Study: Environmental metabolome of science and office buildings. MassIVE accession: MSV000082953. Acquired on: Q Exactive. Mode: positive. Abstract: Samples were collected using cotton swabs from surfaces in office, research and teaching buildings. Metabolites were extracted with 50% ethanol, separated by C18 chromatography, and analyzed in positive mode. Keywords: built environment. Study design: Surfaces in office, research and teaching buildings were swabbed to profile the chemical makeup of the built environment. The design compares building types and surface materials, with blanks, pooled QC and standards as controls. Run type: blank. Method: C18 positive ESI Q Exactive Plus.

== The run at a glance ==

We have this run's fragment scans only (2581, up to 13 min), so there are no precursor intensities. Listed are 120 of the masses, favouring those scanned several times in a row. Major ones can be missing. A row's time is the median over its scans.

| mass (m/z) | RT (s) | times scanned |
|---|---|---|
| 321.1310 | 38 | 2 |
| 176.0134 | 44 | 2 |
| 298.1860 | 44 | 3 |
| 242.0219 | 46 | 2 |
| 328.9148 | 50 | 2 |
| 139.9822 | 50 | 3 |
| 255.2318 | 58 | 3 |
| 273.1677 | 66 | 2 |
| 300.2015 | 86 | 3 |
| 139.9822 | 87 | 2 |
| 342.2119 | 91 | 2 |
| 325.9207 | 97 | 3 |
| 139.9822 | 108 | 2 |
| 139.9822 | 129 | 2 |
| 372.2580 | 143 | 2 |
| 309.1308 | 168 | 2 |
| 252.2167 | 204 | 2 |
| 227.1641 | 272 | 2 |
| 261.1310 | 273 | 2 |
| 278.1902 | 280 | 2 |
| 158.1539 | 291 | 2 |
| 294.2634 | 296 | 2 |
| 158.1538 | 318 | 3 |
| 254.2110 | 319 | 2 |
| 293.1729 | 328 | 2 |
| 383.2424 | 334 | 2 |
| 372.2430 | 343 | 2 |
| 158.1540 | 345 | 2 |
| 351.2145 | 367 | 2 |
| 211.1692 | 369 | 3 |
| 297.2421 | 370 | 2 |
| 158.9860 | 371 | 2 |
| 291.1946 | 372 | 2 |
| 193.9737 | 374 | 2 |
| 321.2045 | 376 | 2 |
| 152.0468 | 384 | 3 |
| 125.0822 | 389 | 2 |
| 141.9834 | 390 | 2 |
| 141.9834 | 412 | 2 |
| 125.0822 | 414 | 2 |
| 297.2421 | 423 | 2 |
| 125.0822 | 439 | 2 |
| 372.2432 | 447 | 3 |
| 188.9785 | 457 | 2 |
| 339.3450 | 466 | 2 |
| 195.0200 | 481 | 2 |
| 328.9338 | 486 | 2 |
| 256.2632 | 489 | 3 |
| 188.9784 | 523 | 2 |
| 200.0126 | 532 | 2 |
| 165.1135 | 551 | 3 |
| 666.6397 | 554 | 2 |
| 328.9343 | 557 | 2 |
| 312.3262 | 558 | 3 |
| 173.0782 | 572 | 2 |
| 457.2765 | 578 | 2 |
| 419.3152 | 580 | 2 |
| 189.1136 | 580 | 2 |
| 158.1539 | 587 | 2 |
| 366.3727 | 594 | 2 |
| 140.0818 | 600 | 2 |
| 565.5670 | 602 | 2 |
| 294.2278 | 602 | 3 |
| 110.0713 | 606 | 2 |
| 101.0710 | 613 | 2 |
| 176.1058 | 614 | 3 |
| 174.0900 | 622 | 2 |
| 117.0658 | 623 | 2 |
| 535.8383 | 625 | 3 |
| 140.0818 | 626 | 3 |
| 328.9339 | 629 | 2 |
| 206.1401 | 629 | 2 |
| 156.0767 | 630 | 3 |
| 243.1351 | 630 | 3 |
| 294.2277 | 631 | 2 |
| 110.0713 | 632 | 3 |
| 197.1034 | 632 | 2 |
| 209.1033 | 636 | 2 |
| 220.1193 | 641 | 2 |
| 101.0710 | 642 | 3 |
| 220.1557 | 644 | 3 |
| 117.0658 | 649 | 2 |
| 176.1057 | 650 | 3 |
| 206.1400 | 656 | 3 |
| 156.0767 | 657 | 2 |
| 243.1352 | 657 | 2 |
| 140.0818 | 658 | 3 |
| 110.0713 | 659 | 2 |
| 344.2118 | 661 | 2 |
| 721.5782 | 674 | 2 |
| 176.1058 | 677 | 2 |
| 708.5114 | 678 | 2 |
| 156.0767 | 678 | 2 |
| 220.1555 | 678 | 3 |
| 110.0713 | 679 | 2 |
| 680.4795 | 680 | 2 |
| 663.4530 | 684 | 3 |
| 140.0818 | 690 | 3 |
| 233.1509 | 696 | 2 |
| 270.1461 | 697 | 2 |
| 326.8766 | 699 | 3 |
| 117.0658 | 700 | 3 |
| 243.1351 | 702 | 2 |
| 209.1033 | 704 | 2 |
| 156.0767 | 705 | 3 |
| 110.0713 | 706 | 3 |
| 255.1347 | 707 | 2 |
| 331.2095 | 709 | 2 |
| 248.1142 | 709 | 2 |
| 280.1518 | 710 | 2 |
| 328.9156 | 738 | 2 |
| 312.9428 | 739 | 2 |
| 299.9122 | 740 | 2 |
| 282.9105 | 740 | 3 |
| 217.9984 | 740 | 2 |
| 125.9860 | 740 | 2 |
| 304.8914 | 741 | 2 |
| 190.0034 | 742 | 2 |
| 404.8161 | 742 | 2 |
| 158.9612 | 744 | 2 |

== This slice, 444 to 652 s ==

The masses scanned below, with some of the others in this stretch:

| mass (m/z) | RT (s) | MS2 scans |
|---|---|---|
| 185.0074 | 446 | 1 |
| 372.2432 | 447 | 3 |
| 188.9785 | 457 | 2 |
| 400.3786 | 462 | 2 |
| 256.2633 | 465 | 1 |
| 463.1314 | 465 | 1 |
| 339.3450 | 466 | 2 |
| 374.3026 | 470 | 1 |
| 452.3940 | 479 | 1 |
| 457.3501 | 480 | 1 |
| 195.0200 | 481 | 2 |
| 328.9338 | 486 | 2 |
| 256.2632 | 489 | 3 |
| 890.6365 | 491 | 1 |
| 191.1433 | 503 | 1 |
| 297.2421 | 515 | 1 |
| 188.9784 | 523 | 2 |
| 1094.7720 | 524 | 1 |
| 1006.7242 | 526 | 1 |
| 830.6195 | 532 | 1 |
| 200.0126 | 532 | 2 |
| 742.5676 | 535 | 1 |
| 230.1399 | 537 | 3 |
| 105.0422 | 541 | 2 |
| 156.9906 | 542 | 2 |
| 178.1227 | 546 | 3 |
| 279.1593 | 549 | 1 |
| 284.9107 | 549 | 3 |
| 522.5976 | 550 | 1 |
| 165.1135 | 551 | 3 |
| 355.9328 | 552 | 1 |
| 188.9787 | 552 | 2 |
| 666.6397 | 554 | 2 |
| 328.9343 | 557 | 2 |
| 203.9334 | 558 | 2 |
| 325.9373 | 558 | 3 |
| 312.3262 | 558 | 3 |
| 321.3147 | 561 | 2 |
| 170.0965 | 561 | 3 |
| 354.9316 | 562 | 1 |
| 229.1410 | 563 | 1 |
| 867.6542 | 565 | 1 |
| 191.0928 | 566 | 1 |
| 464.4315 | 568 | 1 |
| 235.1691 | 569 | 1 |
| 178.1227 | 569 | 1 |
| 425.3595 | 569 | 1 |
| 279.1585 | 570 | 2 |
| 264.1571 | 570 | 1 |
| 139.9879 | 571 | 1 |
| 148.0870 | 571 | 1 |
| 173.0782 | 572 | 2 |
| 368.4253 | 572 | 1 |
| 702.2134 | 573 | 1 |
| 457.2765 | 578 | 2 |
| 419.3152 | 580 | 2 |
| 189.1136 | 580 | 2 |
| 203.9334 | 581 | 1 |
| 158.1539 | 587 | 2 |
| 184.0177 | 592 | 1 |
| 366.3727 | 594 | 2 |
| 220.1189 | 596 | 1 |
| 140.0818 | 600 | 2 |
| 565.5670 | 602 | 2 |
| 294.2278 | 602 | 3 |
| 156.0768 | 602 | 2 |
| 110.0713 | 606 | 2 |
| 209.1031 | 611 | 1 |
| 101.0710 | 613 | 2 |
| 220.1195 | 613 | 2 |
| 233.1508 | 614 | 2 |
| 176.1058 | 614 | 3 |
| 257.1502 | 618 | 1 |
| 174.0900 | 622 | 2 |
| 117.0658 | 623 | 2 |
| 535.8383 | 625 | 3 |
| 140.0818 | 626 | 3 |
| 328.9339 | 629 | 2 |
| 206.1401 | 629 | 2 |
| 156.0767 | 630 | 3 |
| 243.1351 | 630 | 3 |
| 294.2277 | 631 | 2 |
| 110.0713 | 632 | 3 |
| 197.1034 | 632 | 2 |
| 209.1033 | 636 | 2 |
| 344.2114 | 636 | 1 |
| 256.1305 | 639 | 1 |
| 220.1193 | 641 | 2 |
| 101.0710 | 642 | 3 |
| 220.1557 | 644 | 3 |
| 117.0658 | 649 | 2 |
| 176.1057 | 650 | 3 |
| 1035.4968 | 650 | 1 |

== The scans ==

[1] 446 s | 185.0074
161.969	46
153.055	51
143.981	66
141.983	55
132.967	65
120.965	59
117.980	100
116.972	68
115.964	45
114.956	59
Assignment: No confident match or formula.

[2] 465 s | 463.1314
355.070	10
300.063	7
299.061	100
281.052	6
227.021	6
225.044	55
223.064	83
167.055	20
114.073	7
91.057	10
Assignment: Reads as siloxane background ion.

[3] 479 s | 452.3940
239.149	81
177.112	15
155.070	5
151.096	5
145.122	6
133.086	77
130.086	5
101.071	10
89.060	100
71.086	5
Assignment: [M+NH4]+ of C24H50O6; probably CCCCCCCCCCCCCCOCCOCCOCCOCCOCCO or a near isomer. Class: Organooxygen compounds.
Peak formulas, by exact mass:
239.149 C10H23O6+
155.070 C8H11O3+
151.096 C6H15O4+
145.122 C8H17O2+
71.086 C5H11+

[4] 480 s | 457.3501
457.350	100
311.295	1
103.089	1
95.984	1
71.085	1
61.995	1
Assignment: Comes out with scan 3, and the two masses fit one molecule, C24H50O6, as [M+NH4]+ there and [M+Na]+ here. So this ion is probably C24H50NaO6+.
Peak formulas, by exact mass:
457.350 C24H50NaO6+ (precursor)
311.295 C20H39O2+
71.085 C5H11+

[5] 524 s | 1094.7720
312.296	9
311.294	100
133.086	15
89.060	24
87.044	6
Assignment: Ion C54H112NO20+, likely [M+NH4]+ of C54H108O20; structure open.
Candidates for C54H108O20 [M+NH4]+, with the chance of each:
CCCCCCCCCCCCCCCCCC(=O)OCCOCCOCCOCCOCCOCCOCCOCCOCCOCCOCCOCCOCCOCCOCCOCCOCCOCCO (in silico): 0.22
other: 0.78
Peak formulas, by exact mass:
311.294 C20H39O2+
133.086 C6H13O3+
89.060 C4H9O2+
87.044 C4H7O2+

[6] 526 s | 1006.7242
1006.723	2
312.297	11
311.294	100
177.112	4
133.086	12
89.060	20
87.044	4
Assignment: Ion C50H104NO18+, likely [M+NH4]+ of C50H100O18; structure open.
Candidates for C50H100O18 [M+NH4]+, with the chance of each:
CCCCCCCCCCCCCCCCCC(=O)OCCOCCOCCOCCOCCOCCOCCOCCOCCOCCOCCOCCOCCOCCOCCOCCO (in silico): 0.21
other: 0.79
Peak formulas, by exact mass:
1006.723 C50H104NO18+ (precursor)
311.294 C20H39O2+
177.112 C8H17O4+
133.086 C6H13O3+
89.060 C4H9O2+
87.044 C4H7O2+

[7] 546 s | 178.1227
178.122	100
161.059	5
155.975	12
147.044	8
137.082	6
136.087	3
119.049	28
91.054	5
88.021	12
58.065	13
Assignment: Ion formula C11H16NO+; adduct and structure open.

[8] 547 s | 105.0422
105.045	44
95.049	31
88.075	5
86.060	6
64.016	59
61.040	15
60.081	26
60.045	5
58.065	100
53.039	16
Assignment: Small ions: 53.039 C4H5+.

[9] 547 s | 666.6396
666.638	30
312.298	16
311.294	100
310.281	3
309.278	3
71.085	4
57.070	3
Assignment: Tentative composition C42H84NO4+.
Peak formulas, by exact mass:
666.638 C42H84NO4+ (precursor)
311.294 C20H39O2+

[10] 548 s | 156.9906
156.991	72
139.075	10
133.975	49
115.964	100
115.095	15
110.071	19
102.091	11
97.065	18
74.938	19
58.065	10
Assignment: Reads as inorganic or metal-containing ion. This scan alone may not settle the call.

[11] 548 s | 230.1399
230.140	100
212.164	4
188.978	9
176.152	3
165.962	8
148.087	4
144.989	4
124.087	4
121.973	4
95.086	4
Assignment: Ion formula C12H16N5+; adduct and structure open. This scan alone may not settle the call.

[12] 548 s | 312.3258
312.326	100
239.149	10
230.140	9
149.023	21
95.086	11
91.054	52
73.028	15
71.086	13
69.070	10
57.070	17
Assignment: Ion formula C20H42NO+; adduct and structure open.

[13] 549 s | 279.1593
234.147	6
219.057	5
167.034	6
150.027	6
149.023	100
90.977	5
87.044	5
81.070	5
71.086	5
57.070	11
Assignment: Tentatively Dibutyl phthalate, CCCCOC(=O)c1ccccc1C(=O)OCCCC or a related isomer (C16H22O4, [M+H]+). Class: Benzene and substituted derivatives.
Peak formulas, by exact mass:
167.034 C8H7O4+
149.023 C8H5O3+
87.044 C4H7O2+
81.070 C6H9+
71.086 C5H11+
57.070 C4H9+

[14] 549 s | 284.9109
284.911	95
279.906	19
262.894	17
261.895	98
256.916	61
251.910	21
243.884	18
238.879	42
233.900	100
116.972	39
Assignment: Reads as inorganic or metal-containing ion.

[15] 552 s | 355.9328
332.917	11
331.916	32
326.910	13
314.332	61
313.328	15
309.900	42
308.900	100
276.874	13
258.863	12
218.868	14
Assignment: Reads as inorganic or metal-containing ion.

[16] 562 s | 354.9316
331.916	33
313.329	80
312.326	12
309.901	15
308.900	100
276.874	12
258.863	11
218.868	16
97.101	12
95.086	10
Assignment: Reads as inorganic or metal-containing ion. This scan alone may not settle the call.

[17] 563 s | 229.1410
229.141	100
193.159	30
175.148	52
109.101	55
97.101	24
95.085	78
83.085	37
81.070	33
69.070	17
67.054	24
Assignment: Unknown.

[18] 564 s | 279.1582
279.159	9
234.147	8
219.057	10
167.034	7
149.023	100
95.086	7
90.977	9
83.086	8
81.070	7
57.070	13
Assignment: Tentatively Dibutyl phthalate, CCCCOC(=O)c1ccccc1C(=O)OCCCC or a related isomer (C16H22O4, [M+H]+). Class: Benzene and substituted derivatives.
Peak formulas, by exact mass:
279.159 C16H23O4+ (precursor)
167.034 C8H7O4+
149.023 C8H5O3+
95.086 C7H11+
83.086 C6H11+
81.070 C6H9+
57.070 C4H9+

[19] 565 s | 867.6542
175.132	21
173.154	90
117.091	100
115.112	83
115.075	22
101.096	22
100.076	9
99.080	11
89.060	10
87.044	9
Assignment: Small ions: 173.154 C10H21O2+, 117.091 C6H13O2+, 115.112 C7H15O+, 115.075 C6H11O2+, 101.096 C6H13O+, 100.076 C5H10NO+, 99.080 C6H11O+, 89.060 C4H9O2+, 87.044 C4H7O2+.

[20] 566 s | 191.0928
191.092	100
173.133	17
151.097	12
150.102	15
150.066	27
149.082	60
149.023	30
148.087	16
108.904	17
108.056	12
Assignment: Tentative composition C9H11N4O+.
Peak formulas, by exact mass:
191.092 C9H11N4O+ (precursor)
150.066 C7H8N3O+ (C2H3N lost)
149.082 C7H9N4+ (C2H2O lost)
148.087 C8H10N3+ (HNCO lost)
108.056 C5H6N3+ (C4H5NO lost)

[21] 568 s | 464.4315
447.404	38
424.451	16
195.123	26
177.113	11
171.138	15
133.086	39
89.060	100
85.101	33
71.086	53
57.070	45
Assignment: Tentatively 2-[2-[2-(2-octadecoxyethoxy)ethoxy]ethoxy]ethanol, CCCCCCCCCCCCCCCCCCOCCOCCOCCOCCO or a related isomer (C26H54O5, [M+NH4]+). Class: Organooxygen compounds.
Candidates for C26H54O5 [M+NH4]+, with the chance of each:
2-[2-[2-(2-octadecoxyethoxy)ethoxy]ethoxy]ethanol, CCCCCCCCCCCCCCCCCCOCCOCCOCCOCCO: 0.42
other: 0.58
Peak formulas, by exact mass:
447.404 C26H55O5+ (NH3 lost)
195.123 C8H19O5+
171.138 C10H19O2+
85.101 C6H13+
71.086 C5H11+
57.070 C4H9+

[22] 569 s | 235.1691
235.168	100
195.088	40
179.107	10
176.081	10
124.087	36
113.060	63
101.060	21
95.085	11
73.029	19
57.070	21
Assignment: Tentative composition C15H23O2+. This spectrum alone may not be enough to confirm it.
Candidates for C15H22O2 [M+H]+, with the chance of each:
3,5-Ditert-butyl-4-hydroxybenzaldehyde, CC(C)(C)c1cc(C=O)cc(C(C)(C)C)c1O: 0.10
3,5-Di-tert-butylbenzoic acid, CC(C)(C)c1cc(C(=O)O)cc(C(C)(C)C)c1: 0.03
other: 0.87
Peak formulas, by exact mass:
235.168 C15H23O2+ (precursor)
179.107 C11H15O2+ (C4H8 lost)
113.060 C6H9O2+
101.060 C5H9O2+
95.085 C7H11+
73.029 C3H5O2+
57.070 C4H9+

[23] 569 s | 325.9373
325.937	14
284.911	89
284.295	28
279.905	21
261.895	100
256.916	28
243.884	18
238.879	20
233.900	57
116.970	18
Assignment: Reads as inorganic or metal-containing ion.

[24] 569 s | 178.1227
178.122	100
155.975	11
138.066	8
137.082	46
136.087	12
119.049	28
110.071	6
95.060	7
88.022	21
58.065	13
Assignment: Ion C11H16NO+, likely [M]+ of C11H16NO; structure open.

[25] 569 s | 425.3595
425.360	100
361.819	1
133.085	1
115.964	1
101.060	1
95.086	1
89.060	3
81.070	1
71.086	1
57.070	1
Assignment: Ion C24H50NaO4+, likely [M+Na]+ of C24H50O4; structure open. This scan alone may not settle the call.
Peak formulas, by exact mass:
425.360 C24H50NaO4+ (precursor)
101.060 C5H9O2+
95.086 C7H11+
81.070 C6H9+
71.086 C5H11+
57.070 C4H9+

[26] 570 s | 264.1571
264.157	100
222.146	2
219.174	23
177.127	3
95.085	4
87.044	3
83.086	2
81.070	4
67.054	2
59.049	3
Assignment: Mass differences fit C2H2O to 222.146. Small ions: 95.085 C7H11+, 87.044 C4H7O2+, 83.086 C6H11+, 81.070 C6H9+, 67.054 C5H7+, 59.049 C3H7O+.

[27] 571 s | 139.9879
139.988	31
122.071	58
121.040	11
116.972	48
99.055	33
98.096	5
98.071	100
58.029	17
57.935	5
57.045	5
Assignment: No annotation.

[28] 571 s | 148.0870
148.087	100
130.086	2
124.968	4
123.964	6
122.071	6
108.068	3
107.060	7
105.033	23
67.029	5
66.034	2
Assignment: Tentative composition C8H10N3+.

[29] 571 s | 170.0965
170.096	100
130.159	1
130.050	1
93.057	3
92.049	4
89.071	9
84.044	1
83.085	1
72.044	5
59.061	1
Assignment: Ion formula C12H12N+; adduct and structure open. Possibly formed in the source.

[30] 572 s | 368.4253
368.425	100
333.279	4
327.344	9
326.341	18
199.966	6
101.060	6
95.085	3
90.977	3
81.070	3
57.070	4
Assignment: Small ions: 101.060 C5H9O2+, 95.085 C7H11+, 81.070 C6H9+, 57.070 C4H9+.

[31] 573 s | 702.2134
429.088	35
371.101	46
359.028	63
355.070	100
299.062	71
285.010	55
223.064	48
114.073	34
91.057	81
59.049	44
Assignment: Reads as siloxane background ion.

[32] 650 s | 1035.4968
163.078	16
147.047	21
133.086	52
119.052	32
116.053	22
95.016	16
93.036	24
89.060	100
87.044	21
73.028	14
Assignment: Small ions: 133.086 C6H13O3+, 89.060 C4H9O2+, 87.044 C4H7O2+, 73.028 C3H5O2+. Possible markers: 133.086 (polyethylene glycol unit), 89.060 (polyethylene glycol unit).

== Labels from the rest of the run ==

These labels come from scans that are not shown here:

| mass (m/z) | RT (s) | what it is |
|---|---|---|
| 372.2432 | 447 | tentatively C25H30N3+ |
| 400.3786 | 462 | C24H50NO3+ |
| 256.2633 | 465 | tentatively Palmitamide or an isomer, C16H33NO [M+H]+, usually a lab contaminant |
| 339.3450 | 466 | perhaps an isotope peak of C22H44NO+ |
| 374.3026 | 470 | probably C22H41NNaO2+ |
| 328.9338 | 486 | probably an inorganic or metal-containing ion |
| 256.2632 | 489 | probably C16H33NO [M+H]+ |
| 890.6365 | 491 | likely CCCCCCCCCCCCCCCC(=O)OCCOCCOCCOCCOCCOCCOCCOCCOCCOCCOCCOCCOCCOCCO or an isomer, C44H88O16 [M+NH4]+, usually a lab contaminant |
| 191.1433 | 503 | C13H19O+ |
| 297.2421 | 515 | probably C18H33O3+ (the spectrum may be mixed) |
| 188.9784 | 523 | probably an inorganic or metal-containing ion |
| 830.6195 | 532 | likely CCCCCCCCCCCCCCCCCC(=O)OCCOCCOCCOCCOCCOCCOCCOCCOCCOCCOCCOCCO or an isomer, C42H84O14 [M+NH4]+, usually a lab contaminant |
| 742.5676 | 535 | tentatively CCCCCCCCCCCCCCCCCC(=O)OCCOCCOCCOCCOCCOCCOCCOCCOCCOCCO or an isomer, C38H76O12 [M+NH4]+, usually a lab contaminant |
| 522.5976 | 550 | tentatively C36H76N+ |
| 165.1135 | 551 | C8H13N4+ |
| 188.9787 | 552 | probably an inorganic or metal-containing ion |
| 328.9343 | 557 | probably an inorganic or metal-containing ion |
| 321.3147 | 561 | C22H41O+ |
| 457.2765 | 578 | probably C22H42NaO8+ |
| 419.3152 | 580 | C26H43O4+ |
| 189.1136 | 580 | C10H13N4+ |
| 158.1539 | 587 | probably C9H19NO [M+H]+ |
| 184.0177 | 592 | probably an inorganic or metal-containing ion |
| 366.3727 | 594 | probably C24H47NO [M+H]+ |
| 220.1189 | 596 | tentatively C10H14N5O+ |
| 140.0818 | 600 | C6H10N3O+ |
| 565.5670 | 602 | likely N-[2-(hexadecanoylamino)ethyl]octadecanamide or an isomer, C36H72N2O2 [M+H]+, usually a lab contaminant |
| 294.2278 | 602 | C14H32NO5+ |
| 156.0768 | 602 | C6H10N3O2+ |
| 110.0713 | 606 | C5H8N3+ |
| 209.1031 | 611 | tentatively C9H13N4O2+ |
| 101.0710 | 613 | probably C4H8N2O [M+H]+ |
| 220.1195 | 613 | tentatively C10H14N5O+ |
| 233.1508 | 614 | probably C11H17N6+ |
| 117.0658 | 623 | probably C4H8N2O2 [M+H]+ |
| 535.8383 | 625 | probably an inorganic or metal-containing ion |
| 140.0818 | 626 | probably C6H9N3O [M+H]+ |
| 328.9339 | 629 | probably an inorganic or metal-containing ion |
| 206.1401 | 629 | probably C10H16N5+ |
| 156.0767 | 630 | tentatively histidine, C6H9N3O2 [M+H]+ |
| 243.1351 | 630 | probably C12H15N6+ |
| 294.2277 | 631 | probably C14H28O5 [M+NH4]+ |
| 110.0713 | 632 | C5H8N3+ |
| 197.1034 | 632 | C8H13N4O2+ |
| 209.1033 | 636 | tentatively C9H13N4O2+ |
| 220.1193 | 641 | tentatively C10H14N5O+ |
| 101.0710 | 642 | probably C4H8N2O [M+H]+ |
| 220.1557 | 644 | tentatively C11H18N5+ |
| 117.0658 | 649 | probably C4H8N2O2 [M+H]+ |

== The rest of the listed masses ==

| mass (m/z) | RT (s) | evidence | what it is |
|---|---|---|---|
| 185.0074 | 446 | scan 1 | not assigned |
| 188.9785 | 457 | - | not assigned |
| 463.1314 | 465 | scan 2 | probably a siloxane background ion |
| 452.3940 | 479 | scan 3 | likely CCCCCCCCCCCCCCOCCOCCOCCOCCOCCO or an isomer, C24H50O6 [M+NH4]+, usually a lab contaminant |
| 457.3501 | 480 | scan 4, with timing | probably [M+Na]+ of the molecule that gives 452.3940 (likely CCCCCCCCCCCCCCOCCOCCOCCOCCOCCO or an isomer), usually a lab contaminant |
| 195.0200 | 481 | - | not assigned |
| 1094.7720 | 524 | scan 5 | probably C54H108O20 [M+NH4]+ |
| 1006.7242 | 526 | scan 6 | probably C50H100O18 [M+NH4]+, in a PEG-type series, so probably a contaminant |
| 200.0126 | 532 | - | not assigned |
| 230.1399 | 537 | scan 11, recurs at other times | probably C12H16N5+ (perhaps background, or a peak's tail) |
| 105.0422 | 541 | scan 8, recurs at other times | not assigned (perhaps background, or a peak's tail) |
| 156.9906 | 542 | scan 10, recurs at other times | probably an inorganic or metal-containing ion (perhaps background, or a peak's tail) |
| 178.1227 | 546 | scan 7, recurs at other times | probably C11H16NO+ (perhaps background, or a peak's tail) |
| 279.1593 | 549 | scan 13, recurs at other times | tentatively Dibutyl phthalate or an isomer, C16H22O4 [M+H]+, usually a lab contaminant (perhaps background, or a peak's tail) |
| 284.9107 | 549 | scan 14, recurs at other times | probably an inorganic or metal-containing ion (perhaps background, or a peak's tail) |
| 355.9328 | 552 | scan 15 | probably an inorganic or metal-containing ion |
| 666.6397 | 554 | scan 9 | tentatively C42H84NO4+ |
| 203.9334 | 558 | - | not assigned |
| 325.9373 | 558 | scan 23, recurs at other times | probably an inorganic or metal-containing ion (perhaps background, or a peak's tail) |
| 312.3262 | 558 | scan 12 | probably C20H42NO+ |
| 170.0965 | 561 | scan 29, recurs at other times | probably C12H12N+ (perhaps background, or a peak's tail) |
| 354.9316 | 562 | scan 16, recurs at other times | probably an inorganic or metal-containing ion (perhaps background, or a peak's tail) |
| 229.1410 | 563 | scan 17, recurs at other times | not assigned (perhaps background, or a peak's tail) |
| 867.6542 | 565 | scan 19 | not assigned |
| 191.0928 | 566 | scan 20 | tentatively C9H11N4O+ |
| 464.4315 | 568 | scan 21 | tentatively 2-[2-[2-(2-octadecoxyethoxy)ethoxy]ethoxy]ethanol or an isomer, C26H54O5 [M+NH4]+, usually a lab contaminant |
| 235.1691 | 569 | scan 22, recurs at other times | tentatively C15H23O2+ (perhaps background, or a peak's tail) |
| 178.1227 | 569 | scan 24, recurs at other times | probably C11H16NO [M]+ (perhaps background, or a peak's tail) |
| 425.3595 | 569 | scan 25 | probably C24H50O4 [M+Na]+ |
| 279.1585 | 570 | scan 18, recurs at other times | tentatively Dibutyl phthalate or an isomer, C16H22O4 [M+H]+, usually a lab contaminant (perhaps background, or a peak's tail) |
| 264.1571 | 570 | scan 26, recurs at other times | not assigned (perhaps background, or a peak's tail) |
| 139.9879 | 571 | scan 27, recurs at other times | not assigned (perhaps background, or a peak's tail) |
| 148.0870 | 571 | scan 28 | tentatively C8H10N3+ |
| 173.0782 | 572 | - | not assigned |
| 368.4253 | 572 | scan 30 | not assigned |
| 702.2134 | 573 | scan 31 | probably a siloxane background ion |
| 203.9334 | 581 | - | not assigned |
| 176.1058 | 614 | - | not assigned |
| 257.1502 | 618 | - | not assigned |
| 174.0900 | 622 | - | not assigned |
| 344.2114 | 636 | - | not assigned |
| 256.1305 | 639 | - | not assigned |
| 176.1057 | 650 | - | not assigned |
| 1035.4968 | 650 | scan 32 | not assigned |

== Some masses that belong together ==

- At 479 s, 2 masses probably come from one molecule, likely CCCCCCCCCCCCCCOCCOCCOCCOCCOCCO or an isomer (C24H50O6), usually a lab contaminant: 452.3940 [M+NH4]+ and 457.3501 [M+Na]+.